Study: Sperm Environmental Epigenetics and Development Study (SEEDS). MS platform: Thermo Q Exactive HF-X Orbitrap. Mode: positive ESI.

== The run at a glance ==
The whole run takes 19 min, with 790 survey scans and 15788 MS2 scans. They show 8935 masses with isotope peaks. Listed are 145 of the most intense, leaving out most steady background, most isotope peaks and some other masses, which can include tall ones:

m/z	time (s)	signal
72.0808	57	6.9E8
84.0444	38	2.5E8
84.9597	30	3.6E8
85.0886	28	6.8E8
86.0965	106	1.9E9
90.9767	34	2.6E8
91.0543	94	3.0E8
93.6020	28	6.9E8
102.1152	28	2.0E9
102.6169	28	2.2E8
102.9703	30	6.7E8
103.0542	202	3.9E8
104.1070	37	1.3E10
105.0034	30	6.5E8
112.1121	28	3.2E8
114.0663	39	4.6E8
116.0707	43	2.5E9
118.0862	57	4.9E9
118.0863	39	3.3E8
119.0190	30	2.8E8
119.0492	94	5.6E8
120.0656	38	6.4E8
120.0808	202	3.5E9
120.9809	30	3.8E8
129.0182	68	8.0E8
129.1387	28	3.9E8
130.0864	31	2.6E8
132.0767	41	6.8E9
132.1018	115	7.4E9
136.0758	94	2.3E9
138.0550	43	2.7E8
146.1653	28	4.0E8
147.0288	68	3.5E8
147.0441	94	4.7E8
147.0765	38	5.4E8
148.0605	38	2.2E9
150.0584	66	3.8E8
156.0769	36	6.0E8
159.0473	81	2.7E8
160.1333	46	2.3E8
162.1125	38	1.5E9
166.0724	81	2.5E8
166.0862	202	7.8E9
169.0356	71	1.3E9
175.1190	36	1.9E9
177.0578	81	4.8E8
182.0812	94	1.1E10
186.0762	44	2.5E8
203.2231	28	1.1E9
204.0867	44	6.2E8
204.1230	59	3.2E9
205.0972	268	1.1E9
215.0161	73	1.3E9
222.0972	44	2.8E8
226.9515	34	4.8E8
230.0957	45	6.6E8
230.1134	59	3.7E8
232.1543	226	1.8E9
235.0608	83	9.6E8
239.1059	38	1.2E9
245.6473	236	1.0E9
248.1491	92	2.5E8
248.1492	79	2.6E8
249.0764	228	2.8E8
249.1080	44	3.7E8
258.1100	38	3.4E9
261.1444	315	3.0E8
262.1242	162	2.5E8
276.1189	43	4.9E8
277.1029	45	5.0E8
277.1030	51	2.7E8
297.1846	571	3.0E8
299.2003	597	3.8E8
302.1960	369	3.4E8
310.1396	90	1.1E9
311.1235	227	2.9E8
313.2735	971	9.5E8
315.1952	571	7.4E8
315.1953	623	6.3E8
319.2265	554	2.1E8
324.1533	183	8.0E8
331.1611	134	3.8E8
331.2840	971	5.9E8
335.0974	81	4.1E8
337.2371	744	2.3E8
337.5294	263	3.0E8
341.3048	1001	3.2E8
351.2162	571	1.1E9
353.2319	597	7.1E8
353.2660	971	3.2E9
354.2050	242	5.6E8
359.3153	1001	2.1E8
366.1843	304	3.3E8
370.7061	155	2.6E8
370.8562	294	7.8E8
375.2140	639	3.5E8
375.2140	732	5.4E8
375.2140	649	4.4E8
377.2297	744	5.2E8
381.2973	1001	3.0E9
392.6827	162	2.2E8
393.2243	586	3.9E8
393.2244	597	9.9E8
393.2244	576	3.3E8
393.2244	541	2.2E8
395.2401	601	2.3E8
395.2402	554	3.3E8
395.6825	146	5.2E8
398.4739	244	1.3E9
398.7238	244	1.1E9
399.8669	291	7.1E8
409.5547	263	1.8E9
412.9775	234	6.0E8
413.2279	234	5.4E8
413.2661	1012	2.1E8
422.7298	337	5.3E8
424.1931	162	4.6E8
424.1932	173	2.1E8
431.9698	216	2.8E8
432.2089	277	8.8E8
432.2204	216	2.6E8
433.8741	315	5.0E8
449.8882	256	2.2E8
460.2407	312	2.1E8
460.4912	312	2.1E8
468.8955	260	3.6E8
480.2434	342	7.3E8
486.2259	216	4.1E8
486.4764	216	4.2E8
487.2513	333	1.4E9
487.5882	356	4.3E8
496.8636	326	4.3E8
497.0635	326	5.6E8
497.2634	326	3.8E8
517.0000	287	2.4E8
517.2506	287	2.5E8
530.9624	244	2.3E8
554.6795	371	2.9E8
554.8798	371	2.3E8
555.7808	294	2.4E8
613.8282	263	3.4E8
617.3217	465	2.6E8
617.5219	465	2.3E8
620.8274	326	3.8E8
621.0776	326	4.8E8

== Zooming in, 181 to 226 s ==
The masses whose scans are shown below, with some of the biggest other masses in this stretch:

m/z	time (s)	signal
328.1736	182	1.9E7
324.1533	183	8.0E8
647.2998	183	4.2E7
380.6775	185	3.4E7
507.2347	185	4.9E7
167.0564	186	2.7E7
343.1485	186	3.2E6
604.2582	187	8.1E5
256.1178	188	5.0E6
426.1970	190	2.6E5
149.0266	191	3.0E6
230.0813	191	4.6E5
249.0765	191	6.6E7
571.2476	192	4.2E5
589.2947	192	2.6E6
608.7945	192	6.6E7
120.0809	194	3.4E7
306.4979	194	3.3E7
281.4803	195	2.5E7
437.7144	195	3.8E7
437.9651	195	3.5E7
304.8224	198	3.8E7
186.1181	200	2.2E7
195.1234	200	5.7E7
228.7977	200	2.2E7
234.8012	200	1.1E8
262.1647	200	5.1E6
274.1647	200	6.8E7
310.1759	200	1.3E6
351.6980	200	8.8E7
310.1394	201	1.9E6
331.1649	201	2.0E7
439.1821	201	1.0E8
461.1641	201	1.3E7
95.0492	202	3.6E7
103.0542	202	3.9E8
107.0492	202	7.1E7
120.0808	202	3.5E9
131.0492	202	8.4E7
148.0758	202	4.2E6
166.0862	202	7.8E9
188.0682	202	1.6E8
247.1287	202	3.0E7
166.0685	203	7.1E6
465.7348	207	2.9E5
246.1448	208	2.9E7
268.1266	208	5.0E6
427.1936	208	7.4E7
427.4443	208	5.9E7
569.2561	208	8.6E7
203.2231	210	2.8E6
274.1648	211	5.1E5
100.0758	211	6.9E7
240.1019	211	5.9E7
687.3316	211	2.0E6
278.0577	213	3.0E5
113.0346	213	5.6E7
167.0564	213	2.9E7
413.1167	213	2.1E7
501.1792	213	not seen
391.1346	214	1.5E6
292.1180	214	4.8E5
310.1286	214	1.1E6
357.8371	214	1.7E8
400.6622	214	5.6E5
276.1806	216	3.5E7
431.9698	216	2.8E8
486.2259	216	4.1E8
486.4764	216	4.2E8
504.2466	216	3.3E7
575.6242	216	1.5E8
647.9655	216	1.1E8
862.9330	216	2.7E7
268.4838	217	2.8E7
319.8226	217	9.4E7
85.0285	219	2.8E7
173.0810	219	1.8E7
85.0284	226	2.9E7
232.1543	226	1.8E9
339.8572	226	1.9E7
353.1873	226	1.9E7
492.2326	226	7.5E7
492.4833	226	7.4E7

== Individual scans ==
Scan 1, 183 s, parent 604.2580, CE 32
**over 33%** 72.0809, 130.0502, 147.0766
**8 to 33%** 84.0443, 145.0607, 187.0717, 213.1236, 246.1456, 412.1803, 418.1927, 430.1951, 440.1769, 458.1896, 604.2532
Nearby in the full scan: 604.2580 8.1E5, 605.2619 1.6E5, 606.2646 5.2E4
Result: Ion C23H38N7O12+, likely [M+H]+ of C23H37N7O12; structure open. Estimated probability 0.97. Likely class: Polypeptides.
Peak assignments:
m/z 72.0809 C4H10N+
m/z 84.0443 C4H6NO+
m/z 130.0502 C5H8NO3+
m/z 145.0607 C5H9N2O3+
m/z 147.0766 C5H11N2O3+
m/z 187.0717 C7H11N2O4+
m/z 213.1236 C10H17N2O3+
m/z 604.2532 C23H38N7O12+ (precursor)

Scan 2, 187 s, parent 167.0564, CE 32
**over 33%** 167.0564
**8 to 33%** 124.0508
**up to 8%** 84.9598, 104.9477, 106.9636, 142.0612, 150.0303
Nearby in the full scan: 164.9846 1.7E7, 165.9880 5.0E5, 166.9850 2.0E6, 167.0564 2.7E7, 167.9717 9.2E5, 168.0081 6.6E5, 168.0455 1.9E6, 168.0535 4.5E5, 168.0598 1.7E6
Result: Ion C6H7N4O2+, likely [M+H]+ of C6H6N4O2; structure open. Estimated probability 0.95. Likely class: Imidazopyrimidines.
Peak assignments:
m/z 124.0508 C5H6N3O+ loss of HNCO
m/z 150.0303 C6H4N3O2+ loss of NH3
m/z 167.0564 C6H7N4O2+ (precursor)
Chance of each structure for C6H6N4O2 [M+H]+:
7-methylxanthine, Cn1cnc2nc(O)nc(O)c21 (0.25)
8-Methylxanthine, Cc1nc2[nH]c(=O)[nH]c(=O)c2[nH]1 (0.09)
9-Methylxanthine, Cn1cnc2c(=O)[nH]c(=O)[nH]c21 (0.05)
5-amino-3-methylimidazo[4,5-d][1,3]oxazin-7-one, Cn1cnc2c(=O)oc(N)nc21 (0.03)
not listed (0.58)

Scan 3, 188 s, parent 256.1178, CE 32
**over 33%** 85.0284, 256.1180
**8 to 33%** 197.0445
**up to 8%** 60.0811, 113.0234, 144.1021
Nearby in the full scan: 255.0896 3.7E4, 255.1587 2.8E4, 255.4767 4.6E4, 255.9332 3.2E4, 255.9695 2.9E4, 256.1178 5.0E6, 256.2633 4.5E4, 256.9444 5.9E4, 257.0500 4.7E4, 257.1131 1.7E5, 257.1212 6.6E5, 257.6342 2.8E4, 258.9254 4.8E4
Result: Composition C12H18NO5+; not identified further. Estimated probability 0.99.
Peak assignments:
m/z 60.0811 C3H10N+
m/z 85.0284 C4H5O2+
m/z 113.0234 C5H5O3+
m/z 144.1021 C7H14NO2+
m/z 197.0445 C9H9O5+ loss of C3H9N
m/z 256.1180 C12H18NO5+ (precursor)

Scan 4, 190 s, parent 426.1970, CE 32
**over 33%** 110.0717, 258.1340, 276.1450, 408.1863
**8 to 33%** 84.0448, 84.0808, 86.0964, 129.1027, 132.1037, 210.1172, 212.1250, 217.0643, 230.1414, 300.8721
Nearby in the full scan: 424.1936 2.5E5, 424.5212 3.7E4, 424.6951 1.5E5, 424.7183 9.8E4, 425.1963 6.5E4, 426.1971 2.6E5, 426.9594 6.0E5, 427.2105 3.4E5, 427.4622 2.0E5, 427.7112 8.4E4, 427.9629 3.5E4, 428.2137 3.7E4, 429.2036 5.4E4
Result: Ion C17H32NO11+, likely [M+H]+ of C17H31NO11; structure open. Estimated probability 0.94.
Peak assignments:
m/z 84.0448 C4H6NO+
m/z 84.0808 C5H10N+
m/z 86.0964 C5H12N+
m/z 217.0643 C16H9O+
m/z 258.1340 C12H20NO5+
m/z 276.1450 C12H22NO6+
m/z 408.1863 C17H30NO10+ loss of H2O

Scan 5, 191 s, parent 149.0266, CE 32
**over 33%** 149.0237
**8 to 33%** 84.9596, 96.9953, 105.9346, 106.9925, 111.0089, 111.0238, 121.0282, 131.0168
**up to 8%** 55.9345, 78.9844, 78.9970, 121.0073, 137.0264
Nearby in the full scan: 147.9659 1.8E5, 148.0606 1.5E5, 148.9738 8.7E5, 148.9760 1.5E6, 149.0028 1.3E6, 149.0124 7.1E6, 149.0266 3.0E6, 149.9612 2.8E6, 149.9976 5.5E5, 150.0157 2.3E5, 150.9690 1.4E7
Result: Mass differences fit H2O to 131.0168. No formula scored well. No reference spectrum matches. The spectrum may be mixed.

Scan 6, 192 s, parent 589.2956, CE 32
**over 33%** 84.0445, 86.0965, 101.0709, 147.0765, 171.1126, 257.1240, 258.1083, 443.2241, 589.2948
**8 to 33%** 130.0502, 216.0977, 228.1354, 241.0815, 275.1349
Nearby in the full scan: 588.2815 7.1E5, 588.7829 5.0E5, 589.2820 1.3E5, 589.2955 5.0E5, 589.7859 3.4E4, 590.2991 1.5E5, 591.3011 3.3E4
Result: Ion C23H41N8O10+, likely [M+H]+ of C23H40N8O10; structure open. Estimated probability 0.99.
Peak assignments:
m/z 84.0445 C4H6NO+
m/z 86.0965 C5H12N+
m/z 101.0709 C4H9N2O+
m/z 130.0502 C5H8NO3+
m/z 147.0765 C5H11N2O3+
m/z 171.1126 C8H15N2O2+
m/z 216.0977 C8H14N3O4+
m/z 241.0815 C10H13N2O5+
m/z 258.1083 C10H16N3O5+
m/z 275.1349 C10H19N4O5+
m/z 443.2241 C18H31N6O7+
m/z 589.2948 C23H41N8O10+ (precursor)

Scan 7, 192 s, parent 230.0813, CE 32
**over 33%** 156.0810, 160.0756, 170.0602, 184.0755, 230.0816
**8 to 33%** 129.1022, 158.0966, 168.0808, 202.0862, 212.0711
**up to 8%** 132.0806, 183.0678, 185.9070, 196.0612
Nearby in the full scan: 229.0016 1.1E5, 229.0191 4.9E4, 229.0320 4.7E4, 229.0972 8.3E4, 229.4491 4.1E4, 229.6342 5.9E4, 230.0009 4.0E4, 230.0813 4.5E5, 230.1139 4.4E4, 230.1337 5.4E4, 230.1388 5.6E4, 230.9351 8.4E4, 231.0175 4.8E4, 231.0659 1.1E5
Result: Precursor ion composition C13H12NO3+; no structure assigned.
Peak assignments:
m/z 132.0806 C9H10N+ loss of C4H2O3
m/z 156.0810 C11H10N+ loss of C2H2O3
m/z 158.0966 C11H12N+ loss of C2O3
m/z 160.0756 C10H10NO+ loss of C3H2O2
m/z 168.0808 C12H10N+ loss of CH2O3
m/z 170.0602 C11H8NO+ loss of C2H4O2
m/z 184.0755 C12H10NO+ loss of CH2O2
m/z 202.0862 C12H12NO2+ loss of CO
m/z 212.0711 C13H10NO2+ loss of H2O
m/z 230.0816 C13H12NO3+ (precursor)

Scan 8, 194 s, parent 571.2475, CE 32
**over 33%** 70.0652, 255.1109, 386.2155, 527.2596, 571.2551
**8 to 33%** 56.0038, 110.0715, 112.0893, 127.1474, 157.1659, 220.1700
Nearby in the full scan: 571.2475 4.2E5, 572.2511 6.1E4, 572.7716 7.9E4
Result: Mass differences fit CO2 to 527.2596. Small ions: 110.0715 C5H8N3+, 70.0652 C4H8N+. Often a marker: 110.0715 (histidine immonium), 70.0652 (proline immonium); isomers are possible. No formula scored well. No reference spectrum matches.

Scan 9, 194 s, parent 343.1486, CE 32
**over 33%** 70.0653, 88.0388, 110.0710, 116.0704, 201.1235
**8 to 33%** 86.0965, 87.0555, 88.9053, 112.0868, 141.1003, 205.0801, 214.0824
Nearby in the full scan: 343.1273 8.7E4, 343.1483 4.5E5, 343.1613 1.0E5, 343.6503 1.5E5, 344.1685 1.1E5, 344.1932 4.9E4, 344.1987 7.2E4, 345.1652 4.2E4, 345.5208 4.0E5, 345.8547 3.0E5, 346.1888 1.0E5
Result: Small ions: 116.0704 C5H10NO2+, 112.0868 C5H10N3+, 110.0710 C5H8N3+, 88.0388 C3H6NO2+, 87.0555 C3H7N2O+, 86.0965 C5H12N+, 70.0653 C4H8N+. Often a marker: 110.0710 (histidine immonium), 86.0965 (leucine or isoleucine immonium), 70.0653 (proline immonium); isomers are possible. No formula scored well. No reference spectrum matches.

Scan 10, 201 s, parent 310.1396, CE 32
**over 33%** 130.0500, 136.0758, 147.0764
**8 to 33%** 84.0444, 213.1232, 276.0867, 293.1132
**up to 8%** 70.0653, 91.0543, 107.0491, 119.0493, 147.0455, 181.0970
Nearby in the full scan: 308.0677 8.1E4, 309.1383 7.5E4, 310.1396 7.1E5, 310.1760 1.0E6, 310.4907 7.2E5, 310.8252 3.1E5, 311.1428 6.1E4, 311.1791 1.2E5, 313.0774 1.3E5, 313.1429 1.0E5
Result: Likely tyrosylglutamine, NC(=O)CCC(NC(=O)C(N)Cc1ccc(O)cc1)C(=O)O or a close isomer (C14H19N3O5, [M+H]+). Estimated probability 0.77. The spectrum may be mixed.
Peak assignments:
m/z 70.0653 C4H8N+
m/z 84.0444 C4H6NO+
m/z 119.0493 C8H7O+
m/z 130.0500 C5H8NO3+
m/z 136.0758 C8H10NO+
m/z 147.0764 C5H11N2O3+
m/z 181.0970 C9H13N2O2+
m/z 213.1232 C10H17N2O3+ loss of C4H3NO2
m/z 293.1132 C14H17N2O5+ loss of NH3

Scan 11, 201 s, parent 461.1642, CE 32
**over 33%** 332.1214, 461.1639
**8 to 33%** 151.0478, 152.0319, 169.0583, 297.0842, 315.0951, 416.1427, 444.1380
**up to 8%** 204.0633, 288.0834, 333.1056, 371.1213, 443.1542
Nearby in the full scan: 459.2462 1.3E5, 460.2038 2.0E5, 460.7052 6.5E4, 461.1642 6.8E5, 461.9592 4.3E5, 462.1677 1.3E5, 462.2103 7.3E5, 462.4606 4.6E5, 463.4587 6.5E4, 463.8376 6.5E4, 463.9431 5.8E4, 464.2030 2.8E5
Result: Ion C19H26N4NaO8+, likely [M+Na]+ of C19H26N4O8; structure open. Estimated probability 1.00.
Peak assignments:
m/z 151.0478 C5H8N2NaO2+
m/z 152.0319 C5H7NNaO3+
m/z 169.0583 C5H10N2NaO3+
m/z 204.0633 C9H11NNaO3+
m/z 315.0951 C14H16N2NaO5+
m/z 332.1214 C14H19N3NaO5+
m/z 333.1056 C14H18N2NaO6+
m/z 416.1427 C18H23N3NaO7+ loss of CH3NO
m/z 443.1542 C19H24N4NaO7+ loss of H2O
m/z 444.1380 C19H23N3NaO8+ loss of NH3
m/z 461.1639 C19H26N4NaO8+ (precursor)
Chance of each structure for C19H26N4O8 [M+Na]+:
NC(=O)CCC(NC(=O)C(Cc1ccc(O)cc1)NC(=O)CCC(N)C(=O)O)C(=O)O (in silico) (0.11)
Glu-Tyr-Gln, NC(=O)CCC(NC(=O)C(Cc1ccc(O)cc1)NC(=O)C(N)CCC(=O)O)C(=O)O (0.05)
not listed (0.84)

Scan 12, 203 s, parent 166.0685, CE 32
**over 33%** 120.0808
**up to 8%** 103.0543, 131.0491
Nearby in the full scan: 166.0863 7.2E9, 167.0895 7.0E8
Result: Composition C9H12NS+; not identified further. Estimated probability 0.99.
Peak assignments:
m/z 120.0808 C8H10N+ loss of CH2S

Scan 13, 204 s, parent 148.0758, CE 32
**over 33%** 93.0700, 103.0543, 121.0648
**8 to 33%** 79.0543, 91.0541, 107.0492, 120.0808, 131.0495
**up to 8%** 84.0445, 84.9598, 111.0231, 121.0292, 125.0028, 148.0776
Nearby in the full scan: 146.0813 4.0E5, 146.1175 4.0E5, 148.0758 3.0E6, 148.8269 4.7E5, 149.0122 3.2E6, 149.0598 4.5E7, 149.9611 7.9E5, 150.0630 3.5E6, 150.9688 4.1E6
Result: Composition C9H10NO+; not identified further. Estimated probability 1.00.
Peak assignments:
m/z 79.0543 C6H7+ loss of C3H3NO
m/z 84.0445 C4H6NO+ loss of C5H4
m/z 91.0541 C7H7+ loss of C2H3NO
m/z 93.0700 C7H9+ loss of C2HNO
m/z 103.0543 C8H7+ loss of CH3NO
m/z 107.0492 C7H7O+ loss of C2H3N
m/z 120.0808 C8H10N+ loss of CO
m/z 121.0648 C8H9O+ loss of HCN
m/z 131.0495 C9H7O+ loss of NH3

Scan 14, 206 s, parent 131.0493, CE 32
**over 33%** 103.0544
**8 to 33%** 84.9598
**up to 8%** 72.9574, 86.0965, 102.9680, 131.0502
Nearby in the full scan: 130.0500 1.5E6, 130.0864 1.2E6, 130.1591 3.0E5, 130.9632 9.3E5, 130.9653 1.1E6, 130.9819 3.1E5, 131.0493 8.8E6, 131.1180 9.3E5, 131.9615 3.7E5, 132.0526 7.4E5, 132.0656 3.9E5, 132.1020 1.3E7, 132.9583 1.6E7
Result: Composition C9H7O+; not identified further. Estimated probability 1.00.
Peak assignments:
m/z 103.0544 C8H7+ loss of CO
m/z 131.0502 C9H7O+ (precursor)

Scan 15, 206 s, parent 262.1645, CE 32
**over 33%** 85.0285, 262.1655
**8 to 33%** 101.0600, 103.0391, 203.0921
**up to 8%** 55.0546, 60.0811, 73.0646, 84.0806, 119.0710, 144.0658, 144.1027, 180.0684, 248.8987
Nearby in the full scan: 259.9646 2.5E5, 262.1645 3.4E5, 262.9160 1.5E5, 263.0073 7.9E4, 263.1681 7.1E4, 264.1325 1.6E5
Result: Level 3: CAR 5:0;O | C12H23NO5 | [M+H]+. Only the carbons, unsaturation and extra oxygens of the chain are known.
Peak assignments:
m/z 55.0546 C4H7+
m/z 60.0811 C3H10N+
m/z 73.0646 C4H9O+
m/z 84.0806 C5H10N+
m/z 85.0285 C4H5O2+
m/z 101.0600 C5H9O2+
m/z 103.0391 C4H7O3+
m/z 119.0710 C5H11O3+
m/z 144.0658 C6H10NO3+
m/z 144.1027 C7H14NO2+
m/z 203.0921 C9H15O5+ loss of C3H9N
m/z 262.1655 C12H24NO5+ (precursor)

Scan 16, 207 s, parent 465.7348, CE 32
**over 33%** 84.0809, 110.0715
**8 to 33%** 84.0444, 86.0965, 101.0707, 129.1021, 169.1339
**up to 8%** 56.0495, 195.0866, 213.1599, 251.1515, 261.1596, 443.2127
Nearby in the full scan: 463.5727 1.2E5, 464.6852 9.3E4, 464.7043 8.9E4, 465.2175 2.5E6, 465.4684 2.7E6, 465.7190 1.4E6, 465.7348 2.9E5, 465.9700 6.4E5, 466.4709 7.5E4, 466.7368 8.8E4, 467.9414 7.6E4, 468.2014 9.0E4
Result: Small ions: 169.1339 C9H17N2O+, 129.1021 C6H13N2O+, 110.0715 C5H8N3+, 101.0707 C4H9N2O+, 86.0965 C5H12N+, 84.0809 C5H10N+, 84.0444 C4H6NO+. Often a marker: 110.0715 (histidine immonium), 84.0809 (lysine or pipecolate immonium), 84.0444 (glutamate or glutamine fragment); isomers are possible. No formula scored well. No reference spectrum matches. The spectrum may be mixed.

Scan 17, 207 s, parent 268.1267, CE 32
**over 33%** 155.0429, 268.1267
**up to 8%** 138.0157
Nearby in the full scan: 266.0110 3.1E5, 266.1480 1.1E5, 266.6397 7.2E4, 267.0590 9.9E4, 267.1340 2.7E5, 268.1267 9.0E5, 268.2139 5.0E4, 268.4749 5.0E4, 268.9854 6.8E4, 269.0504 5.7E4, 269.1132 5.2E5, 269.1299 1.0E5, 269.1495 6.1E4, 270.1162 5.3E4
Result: Ion C10H19N3NaO4+, likely [M+Na]+ of C10H19N3O4; structure open. Estimated probability 0.98. Likely class: Carboxylic acids and derivatives.
Peak assignments:
m/z 138.0157 C4H5NNaO3+
m/z 155.0429 C4H8N2NaO3+
m/z 268.1267 C10H19N3NaO4+ (precursor)

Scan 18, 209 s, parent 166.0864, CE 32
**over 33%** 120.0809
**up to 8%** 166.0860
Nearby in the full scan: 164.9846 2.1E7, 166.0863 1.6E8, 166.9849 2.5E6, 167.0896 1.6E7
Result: [M+H]+, C9H11NO2, c1ccccc1CC(N)C(=O)O, Phenylalanine [level 2]. Belongs to Organic acids and derivatives / Carboxylic acids and derivatives.
Peak assignments:
m/z 120.0809 C8H10N+ loss of CH2O2
m/z 166.0860 C9H12NO2+ (precursor)

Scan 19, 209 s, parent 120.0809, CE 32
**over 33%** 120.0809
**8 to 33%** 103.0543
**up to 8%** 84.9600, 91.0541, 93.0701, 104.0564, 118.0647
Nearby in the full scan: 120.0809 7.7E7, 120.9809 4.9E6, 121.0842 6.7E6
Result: Elutes with scan 18, whose fragments include this mass, so it may be a piece formed before the scan. Without that clue: Composition C8H10N+; not identified further. Possibly formed in the source. Estimated probability 1.00.
Peak assignments:
m/z 91.0541 C7H7+ loss of CH3N
m/z 93.0701 C7H9+ loss of HCN
m/z 103.0543 C8H7+ loss of NH3
m/z 120.0809 C8H10N+ (precursor)

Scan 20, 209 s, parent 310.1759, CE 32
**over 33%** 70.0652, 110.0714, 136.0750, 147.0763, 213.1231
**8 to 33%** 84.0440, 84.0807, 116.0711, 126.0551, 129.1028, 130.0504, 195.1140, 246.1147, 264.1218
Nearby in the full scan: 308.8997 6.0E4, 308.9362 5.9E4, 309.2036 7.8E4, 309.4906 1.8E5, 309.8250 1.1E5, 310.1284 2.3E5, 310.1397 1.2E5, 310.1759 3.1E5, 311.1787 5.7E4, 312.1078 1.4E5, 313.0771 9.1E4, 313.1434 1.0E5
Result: Composition C15H24N3O4+; not identified further. Estimated probability 0.99. Likely class: Polypeptides.
Peak assignments:
m/z 70.0652 C4H8N+
m/z 84.0440 C4H6NO+
m/z 84.0807 C5H10N+
m/z 110.0714 C5H8N3+
m/z 116.0711 C5H10NO2+
m/z 126.0551 C6H8NO2+
m/z 129.1028 C6H13N2O+
m/z 130.0504 C5H8NO3+
m/z 136.0750 C8H10NO+
m/z 147.0763 C5H11N2O3+
m/z 195.1140 C10H15N2O2+
m/z 213.1231 C10H17N2O3+ loss of C5H7NO

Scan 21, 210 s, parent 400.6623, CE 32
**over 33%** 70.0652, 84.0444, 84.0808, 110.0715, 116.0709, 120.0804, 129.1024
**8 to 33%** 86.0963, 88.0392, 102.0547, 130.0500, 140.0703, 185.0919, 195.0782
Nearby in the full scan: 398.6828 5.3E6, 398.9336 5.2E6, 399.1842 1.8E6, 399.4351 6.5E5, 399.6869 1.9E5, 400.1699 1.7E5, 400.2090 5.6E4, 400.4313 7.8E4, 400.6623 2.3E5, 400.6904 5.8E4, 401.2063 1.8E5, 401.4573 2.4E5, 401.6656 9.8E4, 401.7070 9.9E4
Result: Small ions: 130.0500 C5H8NO3+, 129.1024 C6H13N2O+, 120.0804 C8H10N+, 116.0709 C5H10NO2+, 110.0715 C5H8N3+, 102.0547 C4H8NO2+, 88.0392 C3H6NO2+, 86.0963 C5H12N+, 84.0808 C5H10N+, 84.0444 C4H6NO+, 70.0652 C4H8N+. Often a marker: 120.0804 (phenylalanine immonium), 110.0715 (histidine immonium), 84.0808 (lysine or pipecolate immonium); isomers are possible. No formula scored well. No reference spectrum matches. The spectrum may be mixed.

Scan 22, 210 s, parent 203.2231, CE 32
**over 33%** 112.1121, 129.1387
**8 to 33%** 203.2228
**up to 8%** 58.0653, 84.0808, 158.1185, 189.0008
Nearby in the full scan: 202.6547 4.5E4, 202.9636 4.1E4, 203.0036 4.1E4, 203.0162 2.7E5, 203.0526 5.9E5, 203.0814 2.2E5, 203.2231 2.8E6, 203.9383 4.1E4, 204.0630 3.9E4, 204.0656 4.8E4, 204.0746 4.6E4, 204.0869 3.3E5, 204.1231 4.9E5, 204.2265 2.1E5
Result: Spermine, C10H26N4, [M+H]+, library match (level 2). SMILES C(N)CCNCCCCNCCCN.
Peak assignments:
m/z 58.0653 C3H8N+
m/z 84.0808 C5H10N+
m/z 129.1387 C7H17N2+ loss of C3H10N2
m/z 203.2228 C10H27N4+ (precursor)

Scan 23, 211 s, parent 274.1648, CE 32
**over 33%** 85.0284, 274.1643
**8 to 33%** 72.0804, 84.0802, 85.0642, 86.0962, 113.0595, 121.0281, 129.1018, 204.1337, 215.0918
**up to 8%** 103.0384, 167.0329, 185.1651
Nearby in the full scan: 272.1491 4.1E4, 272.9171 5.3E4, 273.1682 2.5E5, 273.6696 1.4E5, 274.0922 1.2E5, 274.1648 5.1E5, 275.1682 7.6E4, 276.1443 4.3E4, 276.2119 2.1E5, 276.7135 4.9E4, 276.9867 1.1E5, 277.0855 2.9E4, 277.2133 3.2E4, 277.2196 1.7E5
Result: Level 3: CAR 6:1;O | C13H23NO5 | [M+H]+.
Peak assignments:
m/z 72.0804 C4H10N+
m/z 84.0802 C5H10N+
m/z 85.0284 C4H5O2+
m/z 85.0642 C5H9O+
m/z 86.0962 C5H12N+
m/z 103.0384 C4H7O3+
m/z 113.0595 C6H9O2+
m/z 121.0281 C7H5O2+
m/z 215.0918 C10H15O5+ loss of C3H9N
m/z 274.1643 C13H24NO5+ (precursor)

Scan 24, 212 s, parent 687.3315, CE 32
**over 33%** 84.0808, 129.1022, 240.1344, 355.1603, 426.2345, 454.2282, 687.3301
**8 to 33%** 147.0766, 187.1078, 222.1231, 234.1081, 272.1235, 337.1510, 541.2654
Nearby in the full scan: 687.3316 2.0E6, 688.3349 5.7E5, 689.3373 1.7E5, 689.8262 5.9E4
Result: Composition C28H47N8O12+; not identified further. Estimated probability 0.91.
Peak assignments:
m/z 84.0808 C5H10N+
m/z 129.1022 C6H13N2O+
m/z 147.0766 C5H11N2O3+
m/z 187.1078 C8H15N2O3+
m/z 222.1231 C11H16N3O2+
m/z 234.1081 C8H16N3O5+
m/z 240.1344 C11H18N3O3+
m/z 272.1235 C11H18N3O5+
m/z 337.1510 C15H21N4O5+
m/z 454.2282 C19H36NO11+
m/z 687.3301 C28H47N8O12+ (precursor)

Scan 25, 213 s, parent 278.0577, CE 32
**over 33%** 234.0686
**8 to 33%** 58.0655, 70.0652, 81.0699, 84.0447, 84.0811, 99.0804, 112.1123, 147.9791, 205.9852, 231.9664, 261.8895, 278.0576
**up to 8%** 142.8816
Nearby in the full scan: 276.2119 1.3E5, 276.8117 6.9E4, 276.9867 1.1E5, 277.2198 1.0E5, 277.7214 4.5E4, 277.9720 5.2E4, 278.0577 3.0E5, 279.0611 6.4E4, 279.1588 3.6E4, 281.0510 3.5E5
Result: Mass differences fit CO2 to 234.0686. Candidate ion formulas, none certain: C13H13NO4P+, score 0.90. Top candidate: [M+H]+ of C13H12NO4P. If C13H13NO4P+: fragment formulas: 147.9791 C3H3NO4P+, 84.0447 C4H6NO+, 81.0699 C6H9+, 70.0652 C4H8N+, 58.0655 C3H8N+. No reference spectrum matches.

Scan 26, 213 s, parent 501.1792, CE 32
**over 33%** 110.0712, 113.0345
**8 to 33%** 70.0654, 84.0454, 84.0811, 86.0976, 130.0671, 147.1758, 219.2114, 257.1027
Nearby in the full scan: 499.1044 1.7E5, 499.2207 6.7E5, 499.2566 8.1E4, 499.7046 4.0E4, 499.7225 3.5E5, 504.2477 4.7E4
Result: Small ions: 113.0345 C4H5N2O2+, 110.0712 C5H8N3+, 84.0811 C5H10N+, 70.0654 C4H8N+. Often a marker: 110.0712 (histidine immonium), 84.0811 (lysine or pipecolate immonium), 70.0654 (proline immonium); isomers are possible. No formula scored well. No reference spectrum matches.

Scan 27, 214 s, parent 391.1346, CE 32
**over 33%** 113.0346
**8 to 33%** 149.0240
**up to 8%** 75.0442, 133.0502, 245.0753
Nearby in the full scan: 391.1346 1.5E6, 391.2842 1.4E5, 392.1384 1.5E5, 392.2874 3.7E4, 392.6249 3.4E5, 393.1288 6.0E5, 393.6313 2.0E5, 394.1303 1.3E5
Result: Ion C15H23N2O10+, likely [M+H]+ of C15H22N2O10; structure open. Estimated probability 0.96.
Peak assignments:
m/z 75.0442 C3H7O2+
m/z 113.0346 C4H5N2O2+
m/z 149.0240 C8H5O3+

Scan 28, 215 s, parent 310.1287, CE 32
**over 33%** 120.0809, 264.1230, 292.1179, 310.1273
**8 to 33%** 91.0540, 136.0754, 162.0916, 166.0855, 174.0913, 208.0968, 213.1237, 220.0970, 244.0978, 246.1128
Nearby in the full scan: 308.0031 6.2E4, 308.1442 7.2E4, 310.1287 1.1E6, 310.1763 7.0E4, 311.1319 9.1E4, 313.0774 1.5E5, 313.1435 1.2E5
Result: Composition C15H20NO6+; not identified further. Estimated probability 1.00. Likely class: Carboxylic acids and derivatives.
Peak assignments:
m/z 91.0540 C7H7+
m/z 120.0809 C8H10N+
m/z 136.0754 C8H10NO+
m/z 162.0916 C10H12NO+
m/z 166.0855 C9H12NO2+
m/z 174.0913 C11H12NO+
m/z 208.0968 C11H14NO3+
m/z 220.0970 C12H14NO3+ loss of C3H6O3
m/z 244.0978 C14H14NO3+
m/z 246.1128 C14H16NO3+ loss of CH2O2 + H2O
m/z 264.1230 C14H18NO4+ loss of CH2O2
m/z 292.1179 C15H18NO5+ loss of H2O
m/z 310.1273 C15H20NO6+ (precursor)

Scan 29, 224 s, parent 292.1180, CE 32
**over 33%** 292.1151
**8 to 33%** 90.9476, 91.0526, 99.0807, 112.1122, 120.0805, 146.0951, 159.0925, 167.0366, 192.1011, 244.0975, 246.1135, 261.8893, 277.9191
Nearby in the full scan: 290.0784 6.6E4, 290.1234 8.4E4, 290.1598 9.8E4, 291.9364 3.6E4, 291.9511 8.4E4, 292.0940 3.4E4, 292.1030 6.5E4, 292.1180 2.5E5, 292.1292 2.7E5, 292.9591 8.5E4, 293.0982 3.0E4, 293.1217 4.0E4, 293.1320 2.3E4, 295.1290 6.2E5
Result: Elutes with scan 28, whose fragments include this mass, so it may be a piece broken off in the ion source. From this scan alone: Mass differences fit CH2O2 to 246.1135. Small ions: 120.0805 C8H10N+, 112.1122 C7H14N+, 99.0807 C6H11O+. Often a marker: 120.0805 (phenylalanine immonium); isomers are possible. No formula scored well. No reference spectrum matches. The spectrum may be mixed.

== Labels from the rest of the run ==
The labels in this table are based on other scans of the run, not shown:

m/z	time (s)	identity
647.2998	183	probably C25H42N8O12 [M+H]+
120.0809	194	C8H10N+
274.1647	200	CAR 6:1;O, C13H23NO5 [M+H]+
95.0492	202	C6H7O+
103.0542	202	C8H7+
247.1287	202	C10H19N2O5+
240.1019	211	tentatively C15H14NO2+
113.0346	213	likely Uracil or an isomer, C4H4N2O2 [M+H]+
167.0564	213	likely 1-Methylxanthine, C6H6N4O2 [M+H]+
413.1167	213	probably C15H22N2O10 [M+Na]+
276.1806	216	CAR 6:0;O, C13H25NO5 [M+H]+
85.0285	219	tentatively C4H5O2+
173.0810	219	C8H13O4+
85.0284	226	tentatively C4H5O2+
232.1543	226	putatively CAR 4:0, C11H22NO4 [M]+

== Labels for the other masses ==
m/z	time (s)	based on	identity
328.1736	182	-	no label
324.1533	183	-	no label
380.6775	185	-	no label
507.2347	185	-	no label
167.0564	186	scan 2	probably C6H6N4O2 [M+H]+
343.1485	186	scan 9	no label
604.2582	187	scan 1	probably C23H37N7O12 [M+H]+
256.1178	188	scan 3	C12H18NO5+
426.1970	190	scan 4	probably C17H31NO11 [M+H]+
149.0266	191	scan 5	no label
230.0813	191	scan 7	C13H12NO3+
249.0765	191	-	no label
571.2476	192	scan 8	no label
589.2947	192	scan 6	probably C23H40N8O10 [M+H]+
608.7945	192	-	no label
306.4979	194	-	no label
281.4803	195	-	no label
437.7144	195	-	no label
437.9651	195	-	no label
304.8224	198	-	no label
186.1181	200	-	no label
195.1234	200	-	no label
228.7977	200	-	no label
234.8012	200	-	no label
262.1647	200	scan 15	CAR 5:0;O, C12H23NO5 [M+H]+
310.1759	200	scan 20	C15H24N3O4+
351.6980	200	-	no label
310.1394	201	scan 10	likely tyrosylglutamine or an isomer, C14H19N3O5 [M+H]+ (the spectrum may be mixed)
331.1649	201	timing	probably [2M+H]+ of the molecule that gives 166.0862 (putatively Phenylalanine)
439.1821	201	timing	probably [M+H]+ of the molecule that gives 461.1641 (C19H26N4O8)
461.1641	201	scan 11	probably C19H26N4O8 [M+Na]+
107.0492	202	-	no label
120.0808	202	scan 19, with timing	C8H10N+, probably an in-source fragment of the molecule that gives 166.0862 (putatively Phenylalanine)
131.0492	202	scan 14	C9H7O+
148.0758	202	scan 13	C9H10NO+
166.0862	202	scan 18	putatively Phenylalanine, C9H11NO2 [M+H]+
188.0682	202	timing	probably [M+Na]+ of the molecule that gives 166.0862 (putatively Phenylalanine)
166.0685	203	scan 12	C9H12NS+
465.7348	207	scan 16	no label
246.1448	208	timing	probably [M+H]+ of the molecule that gives 268.1266 (C10H19N3O4)
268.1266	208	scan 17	probably C10H19N3O4 [M+Na]+
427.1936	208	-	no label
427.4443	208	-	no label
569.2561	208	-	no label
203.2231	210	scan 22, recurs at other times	putatively Spermine, C10H26N4 [M+H]+ (perhaps background, or a peak's tail)
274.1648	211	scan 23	CAR 6:1;O, C13H23NO5 [M+H]+
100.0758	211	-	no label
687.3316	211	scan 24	C28H47N8O12+
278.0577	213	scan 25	no label
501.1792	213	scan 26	no label
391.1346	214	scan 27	probably C15H22N2O10 [M+H]+
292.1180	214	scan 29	no label
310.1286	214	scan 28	C15H20NO6+
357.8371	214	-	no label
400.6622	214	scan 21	no label
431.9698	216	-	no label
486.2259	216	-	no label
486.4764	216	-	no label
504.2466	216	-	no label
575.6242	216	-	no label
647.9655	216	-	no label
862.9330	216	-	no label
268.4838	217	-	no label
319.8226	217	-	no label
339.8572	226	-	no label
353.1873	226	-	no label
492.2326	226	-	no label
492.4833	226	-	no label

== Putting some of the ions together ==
- At 201 s, 2 masses probably come from one molecule, C19H26N4O8: 461.1641 [M+Na]+ and 439.1821 [M+H]+.
- At 202 s, 4 masses probably come from one molecule, putatively Phenylalanine (C9H11NO2): 166.0862 [M+H]+, 188.0682 [M+Na]+, 331.1649 [2M+H]+ and 120.0808 fragment.
- At 208 s, 2 masses probably come from one molecule, C10H19N3O4: 268.1266 [M+Na]+ and 246.1448 [M+H]+.